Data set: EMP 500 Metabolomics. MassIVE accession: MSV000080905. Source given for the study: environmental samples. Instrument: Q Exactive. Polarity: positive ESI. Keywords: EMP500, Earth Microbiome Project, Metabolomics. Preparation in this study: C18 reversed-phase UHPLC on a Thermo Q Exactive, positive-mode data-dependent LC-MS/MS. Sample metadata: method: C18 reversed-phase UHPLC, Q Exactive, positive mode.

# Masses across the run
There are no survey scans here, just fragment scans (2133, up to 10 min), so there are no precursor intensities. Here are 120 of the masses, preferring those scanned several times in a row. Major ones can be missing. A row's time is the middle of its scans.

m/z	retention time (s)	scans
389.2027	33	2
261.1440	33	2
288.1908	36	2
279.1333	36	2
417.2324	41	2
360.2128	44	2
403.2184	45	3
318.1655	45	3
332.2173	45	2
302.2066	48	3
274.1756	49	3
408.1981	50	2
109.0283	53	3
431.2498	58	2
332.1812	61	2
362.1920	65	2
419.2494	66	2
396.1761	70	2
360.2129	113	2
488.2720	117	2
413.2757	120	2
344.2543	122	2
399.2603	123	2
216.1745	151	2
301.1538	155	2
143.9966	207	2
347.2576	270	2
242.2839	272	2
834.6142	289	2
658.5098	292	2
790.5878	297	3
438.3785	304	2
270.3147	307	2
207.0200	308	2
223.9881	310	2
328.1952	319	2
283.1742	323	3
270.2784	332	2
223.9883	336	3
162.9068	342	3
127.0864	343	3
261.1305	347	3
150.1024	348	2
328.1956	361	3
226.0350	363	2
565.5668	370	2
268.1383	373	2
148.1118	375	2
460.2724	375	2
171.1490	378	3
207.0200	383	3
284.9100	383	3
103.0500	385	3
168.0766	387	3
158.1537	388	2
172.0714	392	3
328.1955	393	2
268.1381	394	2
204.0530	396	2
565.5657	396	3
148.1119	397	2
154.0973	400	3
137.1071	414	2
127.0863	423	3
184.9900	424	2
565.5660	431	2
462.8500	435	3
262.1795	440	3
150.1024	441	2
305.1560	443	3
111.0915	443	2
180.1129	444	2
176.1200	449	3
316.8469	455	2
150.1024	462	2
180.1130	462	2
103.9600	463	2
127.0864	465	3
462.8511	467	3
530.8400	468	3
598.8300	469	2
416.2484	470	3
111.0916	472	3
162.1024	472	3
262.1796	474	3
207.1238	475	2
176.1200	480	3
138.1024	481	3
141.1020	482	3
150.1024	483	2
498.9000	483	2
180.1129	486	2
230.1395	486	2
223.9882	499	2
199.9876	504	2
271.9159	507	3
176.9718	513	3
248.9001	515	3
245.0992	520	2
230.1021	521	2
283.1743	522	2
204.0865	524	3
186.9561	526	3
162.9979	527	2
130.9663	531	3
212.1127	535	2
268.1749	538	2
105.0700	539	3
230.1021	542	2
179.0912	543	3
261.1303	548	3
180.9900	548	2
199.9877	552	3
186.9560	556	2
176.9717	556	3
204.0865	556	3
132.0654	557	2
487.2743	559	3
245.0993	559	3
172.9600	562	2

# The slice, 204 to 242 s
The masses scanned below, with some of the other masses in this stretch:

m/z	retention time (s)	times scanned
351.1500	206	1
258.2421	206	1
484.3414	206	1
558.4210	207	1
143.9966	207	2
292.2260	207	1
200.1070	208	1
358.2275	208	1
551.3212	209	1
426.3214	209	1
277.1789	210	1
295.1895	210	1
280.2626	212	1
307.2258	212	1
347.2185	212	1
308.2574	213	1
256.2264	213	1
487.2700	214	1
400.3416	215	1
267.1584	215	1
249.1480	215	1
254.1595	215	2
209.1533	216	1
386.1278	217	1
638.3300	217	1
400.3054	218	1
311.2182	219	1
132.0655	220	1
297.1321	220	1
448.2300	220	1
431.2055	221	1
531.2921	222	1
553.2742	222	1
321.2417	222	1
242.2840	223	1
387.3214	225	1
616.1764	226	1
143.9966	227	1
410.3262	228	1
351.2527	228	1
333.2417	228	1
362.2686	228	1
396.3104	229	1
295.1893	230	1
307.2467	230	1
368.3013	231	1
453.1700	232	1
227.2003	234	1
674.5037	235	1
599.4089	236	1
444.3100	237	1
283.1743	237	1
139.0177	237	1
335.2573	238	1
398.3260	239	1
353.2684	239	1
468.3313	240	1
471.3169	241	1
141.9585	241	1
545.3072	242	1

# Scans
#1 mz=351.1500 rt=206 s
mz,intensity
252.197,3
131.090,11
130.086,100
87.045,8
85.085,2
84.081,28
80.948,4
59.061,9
Tentative formulas, best first: C12H23N4O8+, score 0.14. Fragments with one fitting formula: 130.086 C6H12NO2+, 87.045 C4H7O2+, 84.081 C5H10N+, 59.061 C2H7N2+.

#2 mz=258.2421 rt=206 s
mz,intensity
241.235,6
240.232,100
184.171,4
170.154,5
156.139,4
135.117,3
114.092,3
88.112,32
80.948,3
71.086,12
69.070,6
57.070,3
Ion C15H32NO2+, likely [M+H]+ of C15H31NO2; structure open. Estimated probability 1.00.
Peak assignments:
  m/z 69.070 C5H9+
  m/z 71.086 C5H11+
  m/z 88.112 C5H14N+
  m/z 170.154 C10H20NO+
  m/z 240.232 C15H30NO+
Structure candidates for C15H31NO2 [M+H]+, most likely first:
  0.27 3-hydroxydecanoyl amylamine, CCCCCCCC(O)CC(=O)NCCCCC
  0.73 something else

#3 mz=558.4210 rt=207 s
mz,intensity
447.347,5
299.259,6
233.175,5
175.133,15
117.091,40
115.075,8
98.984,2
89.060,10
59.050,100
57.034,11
PPG (9), CC(O)COC(C)COC(C)COC(C)COC(C)COC(C)COC(C)COC(C)COC(C)CO; C27H56O10, [M+NH4]+. No standard was run. Estimated probability 0.96. Likely class: Organooxygen compounds.
Peak assignments:
  m/z 57.034 C3H5O+
  m/z 59.050 C3H7O+
  m/z 89.060 C4H9O2+
  m/z 115.075 C6H11O2+
  m/z 117.091 C6H13O2+
  m/z 175.133 C9H19O3+
  m/z 233.175 C12H25O4+
  m/z 299.259 C18H35O3+
Structure candidates for C27H56O10 [M+NH4]+, most likely first:
  0.96 PPG (9), CC(O)COC(C)COC(C)COC(C)COC(C)COC(C)COC(C)COC(C)COC(C)CO
  0.04 something else

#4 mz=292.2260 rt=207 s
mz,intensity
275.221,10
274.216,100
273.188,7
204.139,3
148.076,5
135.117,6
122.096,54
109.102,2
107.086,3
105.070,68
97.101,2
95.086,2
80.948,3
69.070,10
Ion C18H30NO2+, likely [M+H]+ of C18H29NO2; structure open. Estimated probability 0.99.
Peak assignments:
  m/z 69.070 C5H9+
  m/z 105.070 C8H9+
  m/z 122.096 C8H12N+
  m/z 135.117 C10H15+
  m/z 148.076 C9H10NO+
  m/z 274.216 C18H28NO+

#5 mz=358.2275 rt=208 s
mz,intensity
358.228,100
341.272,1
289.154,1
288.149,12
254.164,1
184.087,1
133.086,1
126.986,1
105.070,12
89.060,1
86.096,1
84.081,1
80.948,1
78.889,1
Tentative composition C24H28N3+. Estimated probability 0.81.
Peak assignments:
  m/z 84.081 C5H10N+
  m/z 86.096 C5H12N+
  m/z 105.070 C8H9+
  m/z 184.087 C11H10N3+
  m/z 254.164 C16H20N3+
  m/z 288.149 C19H18N3+
  m/z 358.228 C24H28N3+ (precursor)

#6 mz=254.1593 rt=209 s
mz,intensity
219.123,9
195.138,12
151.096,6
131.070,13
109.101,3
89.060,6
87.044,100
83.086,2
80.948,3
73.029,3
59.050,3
Ion formula C10H24NO6+; adduct and structure open. Estimated probability 1.00.
Peak assignments:
  m/z 87.044 C4H7O2+
  m/z 89.060 C4H9O2+
  m/z 131.070 C6H11O3+
  m/z 151.096 C6H15O4+
  m/z 219.123 C10H19O5+

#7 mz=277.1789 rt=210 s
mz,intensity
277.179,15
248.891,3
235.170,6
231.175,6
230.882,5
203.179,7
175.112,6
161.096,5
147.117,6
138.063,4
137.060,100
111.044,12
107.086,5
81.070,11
Ion formula C17H25O3+; adduct and structure open. Estimated probability 1.00.
Peak assignments:
  m/z 81.070 C6H9+
  m/z 107.086 C8H11+
  m/z 111.044 C6H7O2+
  m/z 137.060 C8H9O2+
  m/z 147.117 C11H15+
  m/z 161.096 C11H13O+
  m/z 175.112 C12H15O+
  m/z 203.179 C15H23+
  m/z 231.175 C16H23O+
  m/z 235.170 C15H23O2+
  m/z 277.179 C17H25O3+ (precursor)

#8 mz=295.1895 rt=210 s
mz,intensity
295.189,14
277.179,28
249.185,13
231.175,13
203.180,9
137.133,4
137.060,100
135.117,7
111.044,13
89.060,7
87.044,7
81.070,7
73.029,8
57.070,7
Ion C17H27O4+, likely [M+H]+ of C17H26O4; structure open. Estimated probability 0.82.
Peak assignments:
  m/z 57.070 C4H9+
  m/z 73.029 C3H5O2+
  m/z 81.070 C6H9+
  m/z 87.044 C4H7O2+
  m/z 111.044 C6H7O2+
  m/z 135.117 C10H15+
  m/z 137.060 C8H9O2+
  m/z 203.180 C15H23+
  m/z 231.175 C16H23O+
  m/z 249.185 C16H25O2+
  m/z 277.179 C17H25O3+
  m/z 295.189 C17H27O4+ (precursor)

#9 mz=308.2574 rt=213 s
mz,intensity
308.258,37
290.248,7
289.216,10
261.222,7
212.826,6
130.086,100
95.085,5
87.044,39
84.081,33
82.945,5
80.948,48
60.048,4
Tentative composition C19H34NO2+. Estimated probability 0.86.
Peak assignments:
  m/z 84.081 C5H10N+
  m/z 87.044 C4H7O2+
  m/z 95.085 C7H11+
  m/z 130.086 C6H12NO2+
  m/z 261.222 C18H29O+
  m/z 290.248 C19H32NO+
  m/z 308.258 C19H34NO2+ (precursor)

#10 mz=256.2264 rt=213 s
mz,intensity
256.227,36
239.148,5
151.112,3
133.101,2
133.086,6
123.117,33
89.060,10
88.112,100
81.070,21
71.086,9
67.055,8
Ion C15H30NO2+, likely [M+H]+ of C15H29NO2; structure open. Estimated probability 0.86.
Peak assignments:
  m/z 67.055 C5H7+
  m/z 71.086 C5H11+
  m/z 81.070 C6H9+
  m/z 88.112 C5H14N+
  m/z 123.117 C9H15+
  m/z 256.227 C15H30NO2+ (precursor)

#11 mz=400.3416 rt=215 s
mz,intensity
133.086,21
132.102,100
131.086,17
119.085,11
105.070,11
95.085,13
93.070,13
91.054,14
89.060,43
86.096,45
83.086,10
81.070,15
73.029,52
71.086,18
Tentative composition C23H46NO4+. Estimated probability 0.84. Likely class: Carboxylic acids and derivatives.
Peak assignments:
  m/z 71.086 C5H11+
  m/z 73.029 C3H5O2+
  m/z 81.070 C6H9+
  m/z 83.086 C6H11+
  m/z 86.096 C5H12N+
  m/z 91.054 C7H7+
  m/z 93.070 C7H9+
  m/z 95.085 C7H11+
  m/z 105.070 C8H9+
  m/z 119.085 C9H11+
  m/z 131.086 C10H11+
  m/z 132.102 C6H14NO2+

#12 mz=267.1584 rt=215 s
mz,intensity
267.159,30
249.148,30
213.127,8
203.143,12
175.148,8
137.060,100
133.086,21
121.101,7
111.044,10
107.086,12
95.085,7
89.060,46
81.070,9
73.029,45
Ion formula C15H23O4+; adduct and structure open. Estimated probability 1.00.
Peak assignments:
  m/z 73.029 C3H5O2+
  m/z 81.070 C6H9+
  m/z 95.085 C7H11+
  m/z 107.086 C8H11+
  m/z 111.044 C6H7O2+
  m/z 121.101 C9H13+
  m/z 137.060 C8H9O2+
  m/z 175.148 C13H19+
  m/z 203.143 C14H19O+
  m/z 213.127 C15H17O+
  m/z 249.148 C15H21O3+
  m/z 267.159 C15H23O4+ (precursor)

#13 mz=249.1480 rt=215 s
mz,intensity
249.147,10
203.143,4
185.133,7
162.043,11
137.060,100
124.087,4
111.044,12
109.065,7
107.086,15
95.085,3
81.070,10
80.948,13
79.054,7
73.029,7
Ion formula C15H21O3+; adduct and structure open. Estimated probability 1.00.
Peak assignments:
  m/z 73.029 C3H5O2+
  m/z 79.054 C6H7+
  m/z 81.070 C6H9+
  m/z 107.086 C8H11+
  m/z 109.065 C7H9O+
  m/z 111.044 C6H7O2+
  m/z 137.060 C8H9O2+
  m/z 185.133 C14H17+
  m/z 249.147 C15H21O3+ (precursor)

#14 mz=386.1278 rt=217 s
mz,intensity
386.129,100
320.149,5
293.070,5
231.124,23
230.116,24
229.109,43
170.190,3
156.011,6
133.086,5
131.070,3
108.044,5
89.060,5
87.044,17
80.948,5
Ion C18H20N5O3S+, likely [M+H]+ of C18H19N5O3S; structure open. Estimated probability 0.95. Likely class: Benzene and substituted derivatives.
Peak assignments:
  m/z 87.044 C4H7O2+
  m/z 108.044 C6H6NO+
  m/z 131.070 C6H11O3+
  m/z 156.011 C6H6NO2S+
  m/z 229.109 C12H13N4O+
  m/z 231.124 C12H15N4O+
  m/z 293.070 C12H13N4O3S+
  m/z 320.149 C18H18N5O+
  m/z 386.129 C18H20N5O3S+ (precursor)

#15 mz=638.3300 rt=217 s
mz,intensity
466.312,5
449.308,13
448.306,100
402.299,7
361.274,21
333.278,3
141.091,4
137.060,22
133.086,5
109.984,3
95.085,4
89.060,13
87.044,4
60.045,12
Tentative formulas, best first: C36H48NO9+, score 0.20. Fragments with one fitting formula: 89.060 C4H9O2+, 60.045 C2H6NO+.

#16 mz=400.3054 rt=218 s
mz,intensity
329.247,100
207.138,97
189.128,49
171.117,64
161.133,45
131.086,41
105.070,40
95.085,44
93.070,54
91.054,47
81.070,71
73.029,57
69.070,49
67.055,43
Ion C22H42NO5+, likely [M+NH4]+ of C22H38O5; structure open. Estimated probability 0.93.
Peak assignments:
  m/z 67.055 C5H7+
  m/z 69.070 C5H9+
  m/z 73.029 C3H5O2+
  m/z 81.070 C6H9+
  m/z 91.054 C7H7+
  m/z 93.070 C7H9+
  m/z 95.085 C7H11+
  m/z 105.070 C8H9+
  m/z 131.086 C10H11+
  m/z 161.133 C12H17+
  m/z 171.117 C13H15+
  m/z 189.128 C13H17O+
  m/z 207.138 C13H19O2+
  m/z 329.247 C22H33O2+

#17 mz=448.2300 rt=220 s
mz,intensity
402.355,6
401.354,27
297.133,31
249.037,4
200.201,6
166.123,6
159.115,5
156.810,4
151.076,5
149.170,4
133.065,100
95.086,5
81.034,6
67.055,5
Ion C24H34NO7+, likely [M+NH4]+ of C24H30O7; structure open. Estimated probability 0.93.
Peak assignments:
  m/z 67.055 C5H7+
  m/z 81.034 C5H5O+
  m/z 95.086 C7H11+
  m/z 133.065 C9H9O+
  m/z 151.076 C9H11O2+
  m/z 166.123 C10H16NO+
  m/z 200.201 C12H26NO+
  m/z 297.133 C15H21O6+

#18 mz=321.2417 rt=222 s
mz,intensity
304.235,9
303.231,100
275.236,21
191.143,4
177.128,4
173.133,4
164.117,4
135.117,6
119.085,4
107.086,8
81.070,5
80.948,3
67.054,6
Ion C20H33O3+, likely [M+H]+ of C20H32O3; structure open. Estimated probability 0.92.
Peak assignments:
  m/z 67.054 C5H7+
  m/z 81.070 C6H9+
  m/z 107.086 C8H11+
  m/z 119.085 C9H11+
  m/z 135.117 C10H15+
  m/z 177.128 C12H17O+
  m/z 191.143 C13H19O+
  m/z 275.236 C19H31O+
  m/z 303.231 C20H31O2+

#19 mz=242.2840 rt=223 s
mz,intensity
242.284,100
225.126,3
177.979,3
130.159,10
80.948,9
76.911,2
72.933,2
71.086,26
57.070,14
Ion formula C16H36N+; adduct and structure open. Estimated probability 1.00.
Peak assignments:
  m/z 57.070 C4H9+
  m/z 71.086 C5H11+
  m/z 130.159 C8H20N+
  m/z 242.284 C16H36N+ (precursor)

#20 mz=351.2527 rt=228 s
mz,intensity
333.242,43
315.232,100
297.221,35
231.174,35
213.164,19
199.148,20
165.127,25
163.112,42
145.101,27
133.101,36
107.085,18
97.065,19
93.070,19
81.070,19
Ion C21H35O4+, likely [M+H]+ of C21H34O4; structure open. Estimated probability 0.82.
Peak assignments:
  m/z 81.070 C6H9+
  m/z 93.070 C7H9+
  m/z 97.065 C6H9O+
  m/z 107.085 C8H11+
  m/z 133.101 C10H13+
  m/z 145.101 C11H13+
  m/z 163.112 C11H15O+
  m/z 165.127 C11H17O+
  m/z 231.174 C16H23O+
  m/z 297.221 C21H29O+
  m/z 315.232 C21H31O2+
  m/z 333.242 C21H33O3+

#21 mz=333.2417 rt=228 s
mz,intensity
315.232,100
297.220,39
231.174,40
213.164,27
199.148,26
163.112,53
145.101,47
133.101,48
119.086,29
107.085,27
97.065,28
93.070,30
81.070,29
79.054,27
Elutes with scan 20, and the two masses fit one molecule, C21H34O4, as [M+H]+ there and [M+H-H2O]+ here. The ion is then C21H33O3+.
Peak assignments:
  m/z 79.054 C6H7+
  m/z 81.070 C6H9+
  m/z 93.070 C7H9+
  m/z 97.065 C6H9O+
  m/z 107.085 C8H11+
  m/z 119.086 C9H11+
  m/z 133.101 C10H13+
  m/z 145.101 C11H13+
  m/z 163.112 C11H15O+
  m/z 199.148 C15H19+
  m/z 213.164 C16H21+
  m/z 231.174 C16H23O+
  m/z 297.220 C21H29O+
  m/z 315.232 C21H31O2+

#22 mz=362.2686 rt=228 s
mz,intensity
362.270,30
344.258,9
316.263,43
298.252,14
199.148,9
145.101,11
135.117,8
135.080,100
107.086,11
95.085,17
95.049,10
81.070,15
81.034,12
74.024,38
Ion formula C22H36NO3+; adduct and structure open. Estimated probability 0.99.
Peak assignments:
  m/z 74.024 C2H4NO2+
  m/z 81.034 C5H5O+
  m/z 81.070 C6H9+
  m/z 95.049 C6H7O+
  m/z 95.085 C7H11+
  m/z 107.086 C8H11+
  m/z 135.080 C9H11O+
  m/z 135.117 C10H15+
  m/z 145.101 C11H13+
  m/z 199.148 C15H19+
  m/z 298.252 C21H32N+
  m/z 316.263 C21H34NO+
  m/z 344.258 C22H34NO2+
  m/z 362.270 C22H36NO3+ (precursor)

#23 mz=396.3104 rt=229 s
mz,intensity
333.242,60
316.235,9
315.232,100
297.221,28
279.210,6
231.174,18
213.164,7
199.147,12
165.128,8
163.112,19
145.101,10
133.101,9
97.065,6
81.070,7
Ion C23H42NO4+, likely [M+NH4]+ of C23H38O4; structure open. Estimated probability 0.95.
Peak assignments:
  m/z 81.070 C6H9+
  m/z 97.065 C6H9O+
  m/z 133.101 C10H13+
  m/z 145.101 C11H13+
  m/z 163.112 C11H15O+
  m/z 165.128 C11H17O+
  m/z 199.147 C15H19+
  m/z 213.164 C16H21+
  m/z 279.210 C21H27+
  m/z 297.221 C21H29O+
  m/z 315.232 C21H31O2+
  m/z 333.242 C21H33O3+

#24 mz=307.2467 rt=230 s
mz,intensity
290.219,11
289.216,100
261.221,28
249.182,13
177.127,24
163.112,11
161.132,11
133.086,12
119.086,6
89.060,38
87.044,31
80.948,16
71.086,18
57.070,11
Tentative composition C16H35O5+. This scan alone may not settle the call. Some main peaks are unassigned, so the spectrum may be mixed.

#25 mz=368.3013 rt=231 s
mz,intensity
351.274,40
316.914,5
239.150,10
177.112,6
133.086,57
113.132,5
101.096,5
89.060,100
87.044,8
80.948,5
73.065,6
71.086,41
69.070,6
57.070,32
Ion C18H42NO6+, likely [M+NH4]+ of C18H38O6; structure open. Estimated probability 0.97.
Peak assignments:
  m/z 57.070 C4H9+
  m/z 69.070 C5H9+
  m/z 71.086 C5H11+
  m/z 73.065 C4H9O+
  m/z 87.044 C4H7O2+
  m/z 89.060 C4H9O2+
  m/z 101.096 C6H13O+
  m/z 113.132 C8H17+
  m/z 133.086 C6H13O3+
  m/z 177.112 C8H17O4+
  m/z 239.150 C10H23O6+
  m/z 351.274 C18H39O6+
Structure candidates for C18H38O6 [M+NH4]+, most likely first:
  0.29 3,6,9,12,15-Pentaoxatricosan-1-ol, CCCCCCCCOCCOCCOCCOCCOCCO
  0.11 CCC(C)CCCCOCCOCCOCCOCCOCCO
  0.60 something else

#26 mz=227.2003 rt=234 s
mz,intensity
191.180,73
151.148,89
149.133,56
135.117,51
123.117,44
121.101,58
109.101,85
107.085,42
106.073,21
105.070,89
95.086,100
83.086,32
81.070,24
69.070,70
Ion C14H27O2+, likely [M+H]+ of C14H26O2; structure open. Estimated probability 0.93.
Peak assignments:
  m/z 69.070 C5H9+
  m/z 81.070 C6H9+
  m/z 83.086 C6H11+
  m/z 95.086 C7H11+
  m/z 105.070 C8H9+
  m/z 107.085 C8H11+
  m/z 109.101 C8H13+
  m/z 121.101 C9H13+
  m/z 123.117 C9H15+
  m/z 149.133 C11H17+
  m/z 151.148 C11H19+
  m/z 191.180 C14H23+

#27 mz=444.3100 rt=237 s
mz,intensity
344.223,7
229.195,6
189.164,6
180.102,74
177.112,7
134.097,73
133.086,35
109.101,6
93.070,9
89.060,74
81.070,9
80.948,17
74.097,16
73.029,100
Tentative composition C27H42NO4+. Estimated probability 0.82.
Peak assignments:
  m/z 73.029 C3H5O2+
  m/z 74.097 C4H12N+
  m/z 81.070 C6H9+
  m/z 93.070 C7H9+
  m/z 109.101 C8H13+
  m/z 134.097 C9H12N+
  m/z 180.102 C10H14NO2+
  m/z 189.164 C14H21+
  m/z 229.195 C17H25+
  m/z 344.223 C21H30NO3+

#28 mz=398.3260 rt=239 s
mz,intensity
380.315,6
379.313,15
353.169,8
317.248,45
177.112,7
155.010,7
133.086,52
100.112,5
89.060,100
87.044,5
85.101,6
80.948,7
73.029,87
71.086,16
Ion formula C23H44NO4+; adduct and structure open. Estimated probability 0.94.
Peak assignments:
  m/z 71.086 C5H11+
  m/z 73.029 C3H5O2+
  m/z 85.101 C6H13+
  m/z 87.044 C4H7O2+
  m/z 317.248 C21H33O2+

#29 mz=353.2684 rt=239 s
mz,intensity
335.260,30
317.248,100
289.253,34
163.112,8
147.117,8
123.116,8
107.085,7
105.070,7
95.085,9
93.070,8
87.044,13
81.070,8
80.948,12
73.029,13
Ion formula C21H37O4+; adduct and structure open. Estimated probability 0.99.
Peak assignments:
  m/z 73.029 C3H5O2+
  m/z 81.070 C6H9+
  m/z 87.044 C4H7O2+
  m/z 93.070 C7H9+
  m/z 95.085 C7H11+
  m/z 105.070 C8H9+
  m/z 107.085 C8H11+
  m/z 123.116 C9H15+
  m/z 147.117 C11H15+
  m/z 163.112 C11H15O+
  m/z 289.253 C20H33O+
  m/z 317.248 C21H33O2+

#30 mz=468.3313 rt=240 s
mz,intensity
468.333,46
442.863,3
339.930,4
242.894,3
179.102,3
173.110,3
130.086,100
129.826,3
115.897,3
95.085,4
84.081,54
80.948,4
Tentative composition C26H46NO6+. Estimated probability 0.53.
Peak assignments:
  m/z 84.081 C5H10N+
  m/z 130.086 C6H12NO2+
  m/z 468.333 C26H46NO6+ (precursor)

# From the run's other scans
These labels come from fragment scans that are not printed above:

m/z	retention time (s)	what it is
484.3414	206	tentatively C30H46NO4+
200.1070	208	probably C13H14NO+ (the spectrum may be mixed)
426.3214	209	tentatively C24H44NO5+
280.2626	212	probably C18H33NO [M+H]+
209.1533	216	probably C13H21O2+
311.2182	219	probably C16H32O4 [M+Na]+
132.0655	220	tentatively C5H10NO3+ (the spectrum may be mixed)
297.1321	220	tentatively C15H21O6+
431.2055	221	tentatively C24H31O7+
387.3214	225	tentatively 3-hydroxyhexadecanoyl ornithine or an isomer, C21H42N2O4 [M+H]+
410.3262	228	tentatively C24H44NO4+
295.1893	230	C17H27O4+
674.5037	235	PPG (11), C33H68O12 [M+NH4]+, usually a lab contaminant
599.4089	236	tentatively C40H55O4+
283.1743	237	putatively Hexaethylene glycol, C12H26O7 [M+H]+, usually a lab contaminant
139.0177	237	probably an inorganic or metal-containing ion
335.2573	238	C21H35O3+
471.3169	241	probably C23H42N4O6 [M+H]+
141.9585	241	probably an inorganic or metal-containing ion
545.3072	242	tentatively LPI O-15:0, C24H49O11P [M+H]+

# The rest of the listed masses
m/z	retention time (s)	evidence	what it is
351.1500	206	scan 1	unassigned
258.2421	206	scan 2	probably C15H31NO2 [M+H]+
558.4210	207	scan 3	PPG (9), C27H56O10 [M+NH4]+, usually a lab contaminant
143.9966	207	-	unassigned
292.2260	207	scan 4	probably C18H29NO2 [M+H]+
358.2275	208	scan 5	tentatively C24H28N3+
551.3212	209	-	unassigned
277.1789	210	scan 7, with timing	probably [M+H-H2O]+ of the molecule that gives 295.1895 (C17H26O4)
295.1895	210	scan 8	probably C17H26O4 [M+H]+
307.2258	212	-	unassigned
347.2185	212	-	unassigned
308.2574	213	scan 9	tentatively C19H34NO2+
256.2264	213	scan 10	probably C15H29NO2 [M+H]+
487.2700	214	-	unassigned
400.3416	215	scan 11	tentatively C23H46NO4+
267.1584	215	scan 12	C15H23O4+
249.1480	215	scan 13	C15H21O3+
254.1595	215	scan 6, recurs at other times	C10H24NO6+ (perhaps background, or a peak's tail)
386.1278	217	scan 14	probably C18H19N5O3S [M+H]+
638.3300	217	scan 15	unassigned
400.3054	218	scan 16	probably C22H38O5 [M+NH4]+
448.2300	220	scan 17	probably C24H30O7 [M+NH4]+
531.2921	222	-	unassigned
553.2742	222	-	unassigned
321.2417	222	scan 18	probably C20H32O3 [M+H]+
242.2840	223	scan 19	C16H36N+
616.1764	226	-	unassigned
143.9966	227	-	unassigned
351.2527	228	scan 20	probably C21H34O4 [M+H]+
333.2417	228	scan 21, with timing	probably [M+H-H2O]+ of the molecule that gives 351.2527 (C21H34O4)
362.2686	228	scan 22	C22H36NO3+
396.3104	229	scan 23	probably C23H38O4 [M+NH4]+
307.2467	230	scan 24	tentatively C16H35O5+ (the spectrum may be mixed)
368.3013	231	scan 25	probably C18H38O6 [M+NH4]+
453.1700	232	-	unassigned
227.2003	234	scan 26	probably C14H26O2 [M+H]+
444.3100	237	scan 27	tentatively C27H42NO4+
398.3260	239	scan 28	C23H44NO4+
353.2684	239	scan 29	C21H37O4+
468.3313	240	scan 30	tentatively C26H46NO6+

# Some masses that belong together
- At 210 s, 2 masses probably come from one molecule, C17H26O4: 295.1895 [M+H]+ and 277.1789 [M+H-H2O]+.
- At 228 s, 2 masses probably come from one molecule, C21H34O4: 351.2527 [M+H]+ and 333.2417 [M+H-H2O]+.